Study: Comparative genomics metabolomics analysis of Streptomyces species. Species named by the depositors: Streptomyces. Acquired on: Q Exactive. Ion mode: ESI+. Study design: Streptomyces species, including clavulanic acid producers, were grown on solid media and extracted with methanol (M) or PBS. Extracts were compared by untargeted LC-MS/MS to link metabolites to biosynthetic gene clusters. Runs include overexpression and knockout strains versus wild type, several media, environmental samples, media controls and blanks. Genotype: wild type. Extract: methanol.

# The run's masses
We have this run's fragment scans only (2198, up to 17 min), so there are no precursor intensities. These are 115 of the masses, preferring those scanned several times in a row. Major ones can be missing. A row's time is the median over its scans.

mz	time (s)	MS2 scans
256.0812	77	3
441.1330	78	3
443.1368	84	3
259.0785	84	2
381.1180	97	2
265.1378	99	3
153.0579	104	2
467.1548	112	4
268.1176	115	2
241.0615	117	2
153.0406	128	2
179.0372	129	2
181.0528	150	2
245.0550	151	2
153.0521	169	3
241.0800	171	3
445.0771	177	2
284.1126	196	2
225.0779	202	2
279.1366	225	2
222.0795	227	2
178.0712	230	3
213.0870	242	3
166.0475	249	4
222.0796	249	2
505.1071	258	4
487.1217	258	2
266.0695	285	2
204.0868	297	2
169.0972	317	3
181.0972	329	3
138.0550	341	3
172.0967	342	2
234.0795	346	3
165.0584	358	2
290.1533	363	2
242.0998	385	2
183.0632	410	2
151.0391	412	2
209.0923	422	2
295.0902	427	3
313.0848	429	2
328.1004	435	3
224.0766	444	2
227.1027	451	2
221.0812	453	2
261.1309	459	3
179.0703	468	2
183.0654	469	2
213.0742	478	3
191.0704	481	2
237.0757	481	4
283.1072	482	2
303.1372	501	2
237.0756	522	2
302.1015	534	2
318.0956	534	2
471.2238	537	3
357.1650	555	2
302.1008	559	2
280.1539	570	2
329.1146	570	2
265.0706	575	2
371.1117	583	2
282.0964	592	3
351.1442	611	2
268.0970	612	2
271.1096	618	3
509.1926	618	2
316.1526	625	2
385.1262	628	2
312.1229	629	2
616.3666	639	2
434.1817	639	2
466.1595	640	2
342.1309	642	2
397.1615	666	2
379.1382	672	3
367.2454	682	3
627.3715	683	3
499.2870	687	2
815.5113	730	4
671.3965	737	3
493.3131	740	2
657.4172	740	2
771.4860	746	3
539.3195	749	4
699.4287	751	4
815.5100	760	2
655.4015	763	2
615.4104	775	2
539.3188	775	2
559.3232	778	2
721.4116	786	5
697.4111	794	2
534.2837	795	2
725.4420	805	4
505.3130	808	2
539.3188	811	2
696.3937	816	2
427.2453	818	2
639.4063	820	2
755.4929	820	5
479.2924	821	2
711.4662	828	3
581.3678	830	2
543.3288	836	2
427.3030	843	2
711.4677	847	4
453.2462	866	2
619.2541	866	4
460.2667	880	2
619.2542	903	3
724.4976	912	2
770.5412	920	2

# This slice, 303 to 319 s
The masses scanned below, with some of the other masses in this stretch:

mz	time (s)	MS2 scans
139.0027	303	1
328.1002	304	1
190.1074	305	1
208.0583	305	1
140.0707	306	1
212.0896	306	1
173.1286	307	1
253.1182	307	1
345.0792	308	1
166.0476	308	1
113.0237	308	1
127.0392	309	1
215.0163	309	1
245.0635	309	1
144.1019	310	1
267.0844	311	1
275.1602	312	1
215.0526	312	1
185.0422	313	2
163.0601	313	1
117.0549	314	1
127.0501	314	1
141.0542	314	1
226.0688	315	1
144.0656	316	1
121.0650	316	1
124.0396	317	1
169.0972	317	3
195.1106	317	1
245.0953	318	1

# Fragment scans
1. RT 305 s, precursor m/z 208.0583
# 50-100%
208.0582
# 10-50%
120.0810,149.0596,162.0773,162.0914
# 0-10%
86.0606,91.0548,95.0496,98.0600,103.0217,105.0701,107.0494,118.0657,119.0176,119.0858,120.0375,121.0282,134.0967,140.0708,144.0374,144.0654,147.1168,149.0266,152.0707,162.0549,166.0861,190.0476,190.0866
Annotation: Ion formula C8H11NNaO4+; adduct and structure open. This ion alone may not settle the call.

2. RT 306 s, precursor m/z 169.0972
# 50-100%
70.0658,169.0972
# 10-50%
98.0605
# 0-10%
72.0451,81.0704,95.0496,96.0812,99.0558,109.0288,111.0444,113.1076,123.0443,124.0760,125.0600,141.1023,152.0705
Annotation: Ion formula C8H13N2O2+; adduct and structure open. Confidence 1.00.
Peak assignments:
- 169.0972 = C8H13N2O2+ (precursor)
- 141.1023 = C7H13N2O+ loss of CO
- 111.0444 = C6H7O2+ loss of C2H6N2
- 98.0605 = C5H8NO+ loss of C3H5NO
- 96.0812 = C6H10N+ loss of C2H3NO2
- 72.0451 = C3H6NO+ loss of C5H7NO
- 70.0658 = C4H8N+ loss of C4H5NO2

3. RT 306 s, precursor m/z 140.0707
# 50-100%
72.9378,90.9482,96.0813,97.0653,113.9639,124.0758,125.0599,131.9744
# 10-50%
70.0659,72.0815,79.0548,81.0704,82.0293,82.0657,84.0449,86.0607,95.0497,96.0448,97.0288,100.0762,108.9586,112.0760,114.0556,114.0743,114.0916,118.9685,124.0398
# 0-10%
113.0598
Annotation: Ion formula C7H10NO2+; adduct and structure open.

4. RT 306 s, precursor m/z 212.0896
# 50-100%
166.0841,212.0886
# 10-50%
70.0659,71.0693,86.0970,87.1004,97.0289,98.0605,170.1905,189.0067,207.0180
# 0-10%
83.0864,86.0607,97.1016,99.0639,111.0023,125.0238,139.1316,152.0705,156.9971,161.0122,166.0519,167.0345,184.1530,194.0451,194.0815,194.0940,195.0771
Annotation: Best ion formula, uncertain: C8H15NNaO4+. This ion alone may not settle the call. Confidence 0.85.
Peak assignments:
- 212.0886 = C8H15NNaO4+ (precursor)
- 166.0841 = C7H13NNaO2+ loss of CH2O2
- 152.0705 = C8H10NO2+
- 98.0605 = C5H8NO+ loss of C3H7NaO3
- 97.1016 = C7H13+ loss of CH2NNaO4
- 97.0289 = C5H5O2+
- 86.0970 = C5H12N+ loss of C3H3NaO4
- 86.0607 = C4H8NO+ loss of C4H7NaO3
- 83.0864 = C6H11+ loss of C2H4NNaO4
- 70.0659 = C4H8N+ loss of C4H7NaO4

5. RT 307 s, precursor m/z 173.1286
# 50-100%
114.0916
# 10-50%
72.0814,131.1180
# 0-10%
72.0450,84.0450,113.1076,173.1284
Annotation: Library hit: N-(4-acetamidobutyl)acetamide; C8H16N2O2; [M+H]+; CC(=O)NCCCCNC(C)=O.
Peak assignments:
- 173.1284 = C8H17N2O2+ (precursor)
- 131.1180 = C6H15N2O+ loss of C2H2O
- 114.0916 = C6H12NO+ from *CCCCNC(C)=O
- 113.1076 = C6H13N2+ loss of C2H4O2
- 72.0814 = C4H10N+ loss of C4H7NO2
- 72.0450 = C3H6NO+ loss of C5H11NO

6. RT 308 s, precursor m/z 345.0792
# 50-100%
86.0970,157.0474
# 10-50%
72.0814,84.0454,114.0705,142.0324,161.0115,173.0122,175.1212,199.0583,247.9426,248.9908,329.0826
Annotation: Low-mass fragments fit 86.0970 C5H12N+, 72.0814 C4H10N+. Formula: undetermined. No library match.

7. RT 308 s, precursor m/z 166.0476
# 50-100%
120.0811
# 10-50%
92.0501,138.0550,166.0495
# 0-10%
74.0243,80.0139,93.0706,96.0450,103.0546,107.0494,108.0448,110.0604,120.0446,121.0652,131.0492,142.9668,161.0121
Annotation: Best ion formula, uncertain: C8H8NO3+.

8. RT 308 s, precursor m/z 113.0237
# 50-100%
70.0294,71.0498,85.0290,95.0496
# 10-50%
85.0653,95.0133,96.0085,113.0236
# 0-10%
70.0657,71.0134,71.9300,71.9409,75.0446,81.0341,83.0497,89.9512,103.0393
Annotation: Ion C5H5O3+, likely [M+H]+ of C5H4O3; structure open.

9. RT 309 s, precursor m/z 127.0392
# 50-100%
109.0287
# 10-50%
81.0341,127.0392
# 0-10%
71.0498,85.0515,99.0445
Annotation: Ion formula C6H7O3+; adduct and structure open. Confidence 1.00.
Peak assignments:
- 127.0392 = C6H7O3+ (precursor)
- 109.0287 = C6H5O2+ loss of H2O
- 99.0445 = C5H7O2+ loss of CO
- 81.0341 = C5H5O+ loss of CH2O2

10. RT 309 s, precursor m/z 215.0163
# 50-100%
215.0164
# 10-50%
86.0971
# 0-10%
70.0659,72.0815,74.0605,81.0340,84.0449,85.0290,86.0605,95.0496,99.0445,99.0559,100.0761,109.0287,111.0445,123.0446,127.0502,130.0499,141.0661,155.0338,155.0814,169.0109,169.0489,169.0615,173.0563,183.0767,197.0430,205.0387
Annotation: Neutral losses: CH2O2 to 169.0109. Low-mass fragments fit 85.0290 C4H5O2+. Formula: undetermined. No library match.

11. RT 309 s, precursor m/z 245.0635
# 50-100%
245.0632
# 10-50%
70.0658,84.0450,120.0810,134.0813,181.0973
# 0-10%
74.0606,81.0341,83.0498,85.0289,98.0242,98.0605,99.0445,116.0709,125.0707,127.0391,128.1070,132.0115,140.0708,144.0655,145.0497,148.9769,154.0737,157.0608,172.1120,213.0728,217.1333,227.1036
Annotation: Low-mass fragments fit 140.0708 C7H10NO2+, 99.0445 C5H7O2+, 98.0605 C5H8NO+, 98.0242 C4H4NO2+, 85.0289 C4H5O2+, 84.0450 C4H6NO+, 83.0498 C5H7O+, 81.0341 C5H5O+, 74.0606 C3H8NO+, 70.0658 C4H8N+. Formula: undetermined. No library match.

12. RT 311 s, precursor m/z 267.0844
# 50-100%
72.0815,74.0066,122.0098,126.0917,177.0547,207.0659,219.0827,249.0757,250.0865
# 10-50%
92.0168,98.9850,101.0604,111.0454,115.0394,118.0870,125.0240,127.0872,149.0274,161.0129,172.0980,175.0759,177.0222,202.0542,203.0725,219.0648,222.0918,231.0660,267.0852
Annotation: Neutral losses: H2O to 249.0757, CH4S to 219.0827. Low-mass fragments fit 127.0872 C6H11N2O+, 125.0240 C6H5O3+, 118.0870 C5H12NO2+, 115.0394 C5H7O3+, 101.0604 C5H9O2+, 72.0815 C4H10N+. Formula: undetermined. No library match.

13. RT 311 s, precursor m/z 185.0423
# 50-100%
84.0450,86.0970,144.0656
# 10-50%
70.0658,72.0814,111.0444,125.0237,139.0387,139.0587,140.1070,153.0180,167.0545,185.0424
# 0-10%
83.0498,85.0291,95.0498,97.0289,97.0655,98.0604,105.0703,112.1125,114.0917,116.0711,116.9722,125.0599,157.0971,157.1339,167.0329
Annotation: Low-mass fragments fit 85.0291 C4H5O2+, 83.0498 C5H7O+. Formula: undetermined. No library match.

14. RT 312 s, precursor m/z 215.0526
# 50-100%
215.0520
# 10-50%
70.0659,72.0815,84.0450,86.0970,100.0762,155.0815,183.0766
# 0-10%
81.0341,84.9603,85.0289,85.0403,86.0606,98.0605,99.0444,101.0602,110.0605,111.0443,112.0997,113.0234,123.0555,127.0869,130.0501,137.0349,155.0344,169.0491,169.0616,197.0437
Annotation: Neutral losses: H2O to 197.0437. Low-mass fragments fit 169.0616 C7H9N2O3+, 123.0555 C6H7N2O+, 110.0605 C6H8NO+, 101.0602 C5H9O2+, 99.0444 C5H7O2+, 85.0289 C4H5O2+, 84.0450 C4H6NO+. Formula: undetermined. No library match.

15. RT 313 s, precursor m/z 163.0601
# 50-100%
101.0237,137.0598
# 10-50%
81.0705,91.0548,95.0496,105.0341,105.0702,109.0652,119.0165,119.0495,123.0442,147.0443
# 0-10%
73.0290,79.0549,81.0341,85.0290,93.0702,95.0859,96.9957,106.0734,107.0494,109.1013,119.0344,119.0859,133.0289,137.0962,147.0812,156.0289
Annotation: Ion formula C6H11O5+; adduct and structure open. This scan alone may not settle the call. Much of the strong signal is not assigned to this ion.

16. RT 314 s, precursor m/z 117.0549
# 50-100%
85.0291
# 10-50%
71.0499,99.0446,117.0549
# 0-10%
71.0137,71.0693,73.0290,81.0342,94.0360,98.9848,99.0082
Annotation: Ion C5H9O3+, likely [M+H]+ of C5H8O3; structure open. Confidence 0.76.
Peak assignments:
- 117.0549 = C5H9O3+ (precursor)
- 99.0446 = C5H7O2+ loss of H2O
- 85.0291 = C4H5O2+ loss of CH4O
- 73.0290 = C3H5O2+ loss of C2H4O
- 71.0499 = C4H7O+ loss of CH2O2

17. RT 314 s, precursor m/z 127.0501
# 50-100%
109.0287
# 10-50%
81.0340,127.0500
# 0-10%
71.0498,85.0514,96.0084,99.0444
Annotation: Ion C5H7N2O2+, likely [M+H]+ of C5H6N2O2; structure open.

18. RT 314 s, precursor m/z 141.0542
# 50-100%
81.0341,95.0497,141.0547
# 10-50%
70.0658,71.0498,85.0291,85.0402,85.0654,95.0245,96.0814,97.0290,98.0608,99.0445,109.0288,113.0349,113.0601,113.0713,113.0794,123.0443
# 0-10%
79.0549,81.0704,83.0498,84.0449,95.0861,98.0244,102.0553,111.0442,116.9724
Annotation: Neutral losses: CO to 113.0601, CH4O to 109.0288, CH2O2 to 95.0497, C2H4O2 to 81.0341. Low-mass fragments fit 123.0443 C7H7O2+, 113.0601 C6H9O2+, 113.0349 C4H5N2O2+, 111.0442 C6H7O2+, 109.0288 C6H5O2+, 99.0445 C5H7O2+, 98.0244 C4H4NO2+, 97.0290 C5H5O2+, 95.0497 C6H7O+, 95.0245 C4H3N2O+, 85.0654 C5H9O+, 85.0402 C3H5N2O+, 85.0291 C4H5O2+, 84.0449 C4H6NO+, 83.0498 C5H7O+, 81.0704 C6H9+, 81.0341 C5H5O+, 79.0549 C6H7+, 71.0498 C4H7O+. Formula: undetermined. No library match.

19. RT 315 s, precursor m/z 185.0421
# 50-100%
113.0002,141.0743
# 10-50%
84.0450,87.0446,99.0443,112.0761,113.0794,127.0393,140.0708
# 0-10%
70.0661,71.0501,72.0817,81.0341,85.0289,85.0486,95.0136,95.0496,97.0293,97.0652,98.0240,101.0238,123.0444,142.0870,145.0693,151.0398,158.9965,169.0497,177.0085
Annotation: Ion formula C6H10NaO5+; adduct and structure open. This ion alone may not settle the call. Much of the strong signal is not assigned to this ion.

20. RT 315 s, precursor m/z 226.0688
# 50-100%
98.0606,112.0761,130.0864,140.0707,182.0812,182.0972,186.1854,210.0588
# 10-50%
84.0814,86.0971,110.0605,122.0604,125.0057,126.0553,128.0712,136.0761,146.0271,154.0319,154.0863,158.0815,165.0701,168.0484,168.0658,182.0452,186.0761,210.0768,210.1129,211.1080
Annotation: Best ion formula, uncertain: C8H13NNaO5+. This ion alone may not settle the call.

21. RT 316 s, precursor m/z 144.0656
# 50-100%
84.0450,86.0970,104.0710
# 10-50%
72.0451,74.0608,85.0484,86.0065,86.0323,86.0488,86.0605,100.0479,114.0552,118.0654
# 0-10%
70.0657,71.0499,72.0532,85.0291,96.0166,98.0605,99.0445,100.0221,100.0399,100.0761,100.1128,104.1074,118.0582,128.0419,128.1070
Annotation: Ion formula C6H10NO3+; adduct and structure open. This scan alone may not settle the call. Much of the strong signal is not assigned to this ion.

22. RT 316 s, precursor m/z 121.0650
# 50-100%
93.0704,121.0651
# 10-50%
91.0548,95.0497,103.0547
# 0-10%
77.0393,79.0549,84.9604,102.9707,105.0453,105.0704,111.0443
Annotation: Ion formula C8H9O+; adduct and structure open. Confidence 1.00.
Peak assignments:
- 121.0651 = C8H9O+ (precursor)
- 103.0547 = C8H7+ loss of H2O
- 95.0497 = C6H7O+ loss of C2H2
- 93.0704 = C7H9+ loss of CO
- 91.0548 = C7H7+ loss of CH2O
- 79.0549 = C6H7+ loss of C2H2O

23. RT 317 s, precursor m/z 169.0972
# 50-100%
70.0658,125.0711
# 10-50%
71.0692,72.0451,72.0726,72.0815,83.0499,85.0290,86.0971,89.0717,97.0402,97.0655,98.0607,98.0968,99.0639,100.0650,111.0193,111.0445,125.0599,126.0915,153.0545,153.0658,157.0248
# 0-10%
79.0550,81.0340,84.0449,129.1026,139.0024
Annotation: Ion C8H13N2O2+, likely [M+H]+ of C8H12N2O2; structure open. Confidence 0.79.
Peak assignments:
- 153.0658 = C7H9N2O2+ loss of CH4
- 126.0915 = C7H12NO+ loss of HNCO
- 125.0711 = C6H9N2O+ loss of C2H4O
- 125.0599 = C7H9O2+ loss of CH4N2
- 111.0445 = C6H7O2+ loss of C2H6N2
- 111.0193 = C4H3N2O2+ loss of C4H10
- 98.0968 = C6H12N+ loss of C2HNO2
- 98.0607 = C5H8NO+ loss of C3H5NO
- 97.0655 = C6H9O+ loss of C2H4N2O
- 97.0402 = C4H5N2O+ loss of C4H8O
- 89.0717 = C3H9N2O+ loss of C5H4O
- 86.0971 = C5H12N+ loss of C3HNO2
- 85.0290 = C4H5O2+ loss of C4H8N2
- 84.0449 = C4H6NO+ loss of C4H7NO
- 83.0499 = C5H7O+ loss of C3H6N2O
- 81.0340 = C5H5O+ loss of C3H8N2O
- 79.0550 = C6H7+ loss of C2H6N2O2
- 72.0815 = C4H10N+ loss of C4H3NO2
- 72.0451 = C3H6NO+ loss of C5H7NO
- 70.0658 = C4H8N+ loss of C4H5NO2
Chance of each structure for C8H12N2O2 [M+H]+:
- N-prop-2-enoylpyrrolidine-2-carboxamide, C=CC(=O)NC(=O)C1CCCN1: 0.09
- Cyclo(-Ala-Pro), CC1N=C(O)C2CCCN2C1=O: 0.05
- other: 0.86

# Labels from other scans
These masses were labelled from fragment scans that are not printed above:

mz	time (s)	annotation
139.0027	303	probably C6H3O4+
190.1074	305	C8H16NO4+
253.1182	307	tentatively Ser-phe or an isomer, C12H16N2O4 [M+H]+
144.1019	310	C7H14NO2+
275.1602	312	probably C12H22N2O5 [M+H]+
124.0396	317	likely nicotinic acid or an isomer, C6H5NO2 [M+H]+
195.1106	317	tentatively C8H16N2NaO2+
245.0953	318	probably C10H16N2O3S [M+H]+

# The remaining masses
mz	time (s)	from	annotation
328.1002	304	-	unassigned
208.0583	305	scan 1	probably C8H11NNaO4+
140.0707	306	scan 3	probably C7H10NO2+
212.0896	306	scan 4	tentatively C8H15NNaO4+
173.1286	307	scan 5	putatively N-(4-acetamidobutyl)acetamide, C8H16N2O2 [M+H]+
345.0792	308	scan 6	unassigned
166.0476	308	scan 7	tentatively C8H8NO3+
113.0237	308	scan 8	probably C5H4O3 [M+H]+
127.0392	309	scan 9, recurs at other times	C6H7O3+ (perhaps background, or a peak's tail)
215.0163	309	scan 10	unassigned
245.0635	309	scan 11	unassigned
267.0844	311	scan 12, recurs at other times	unassigned (perhaps background, or a peak's tail)
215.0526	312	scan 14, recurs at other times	unassigned (perhaps background, or a peak's tail)
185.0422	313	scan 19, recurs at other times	probably C6H10NaO5+ (the spectrum may be mixed) (perhaps background, or a peak's tail)
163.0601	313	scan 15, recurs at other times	probably C6H11O5+ (the spectrum may be mixed) (perhaps background, or a peak's tail)
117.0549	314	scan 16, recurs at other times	probably C5H8O3 [M+H]+ (perhaps background, or a peak's tail)
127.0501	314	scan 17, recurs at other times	probably C5H6N2O2 [M+H]+ (perhaps background, or a peak's tail)
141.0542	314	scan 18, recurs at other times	unassigned (perhaps background, or a peak's tail)
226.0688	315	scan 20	tentatively C8H13NNaO5+
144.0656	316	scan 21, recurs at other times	probably C6H10NO3+ (the spectrum may be mixed) (perhaps background, or a peak's tail)
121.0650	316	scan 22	C8H9O+
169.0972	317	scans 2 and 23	probably C8H12N2O2 [M+H]+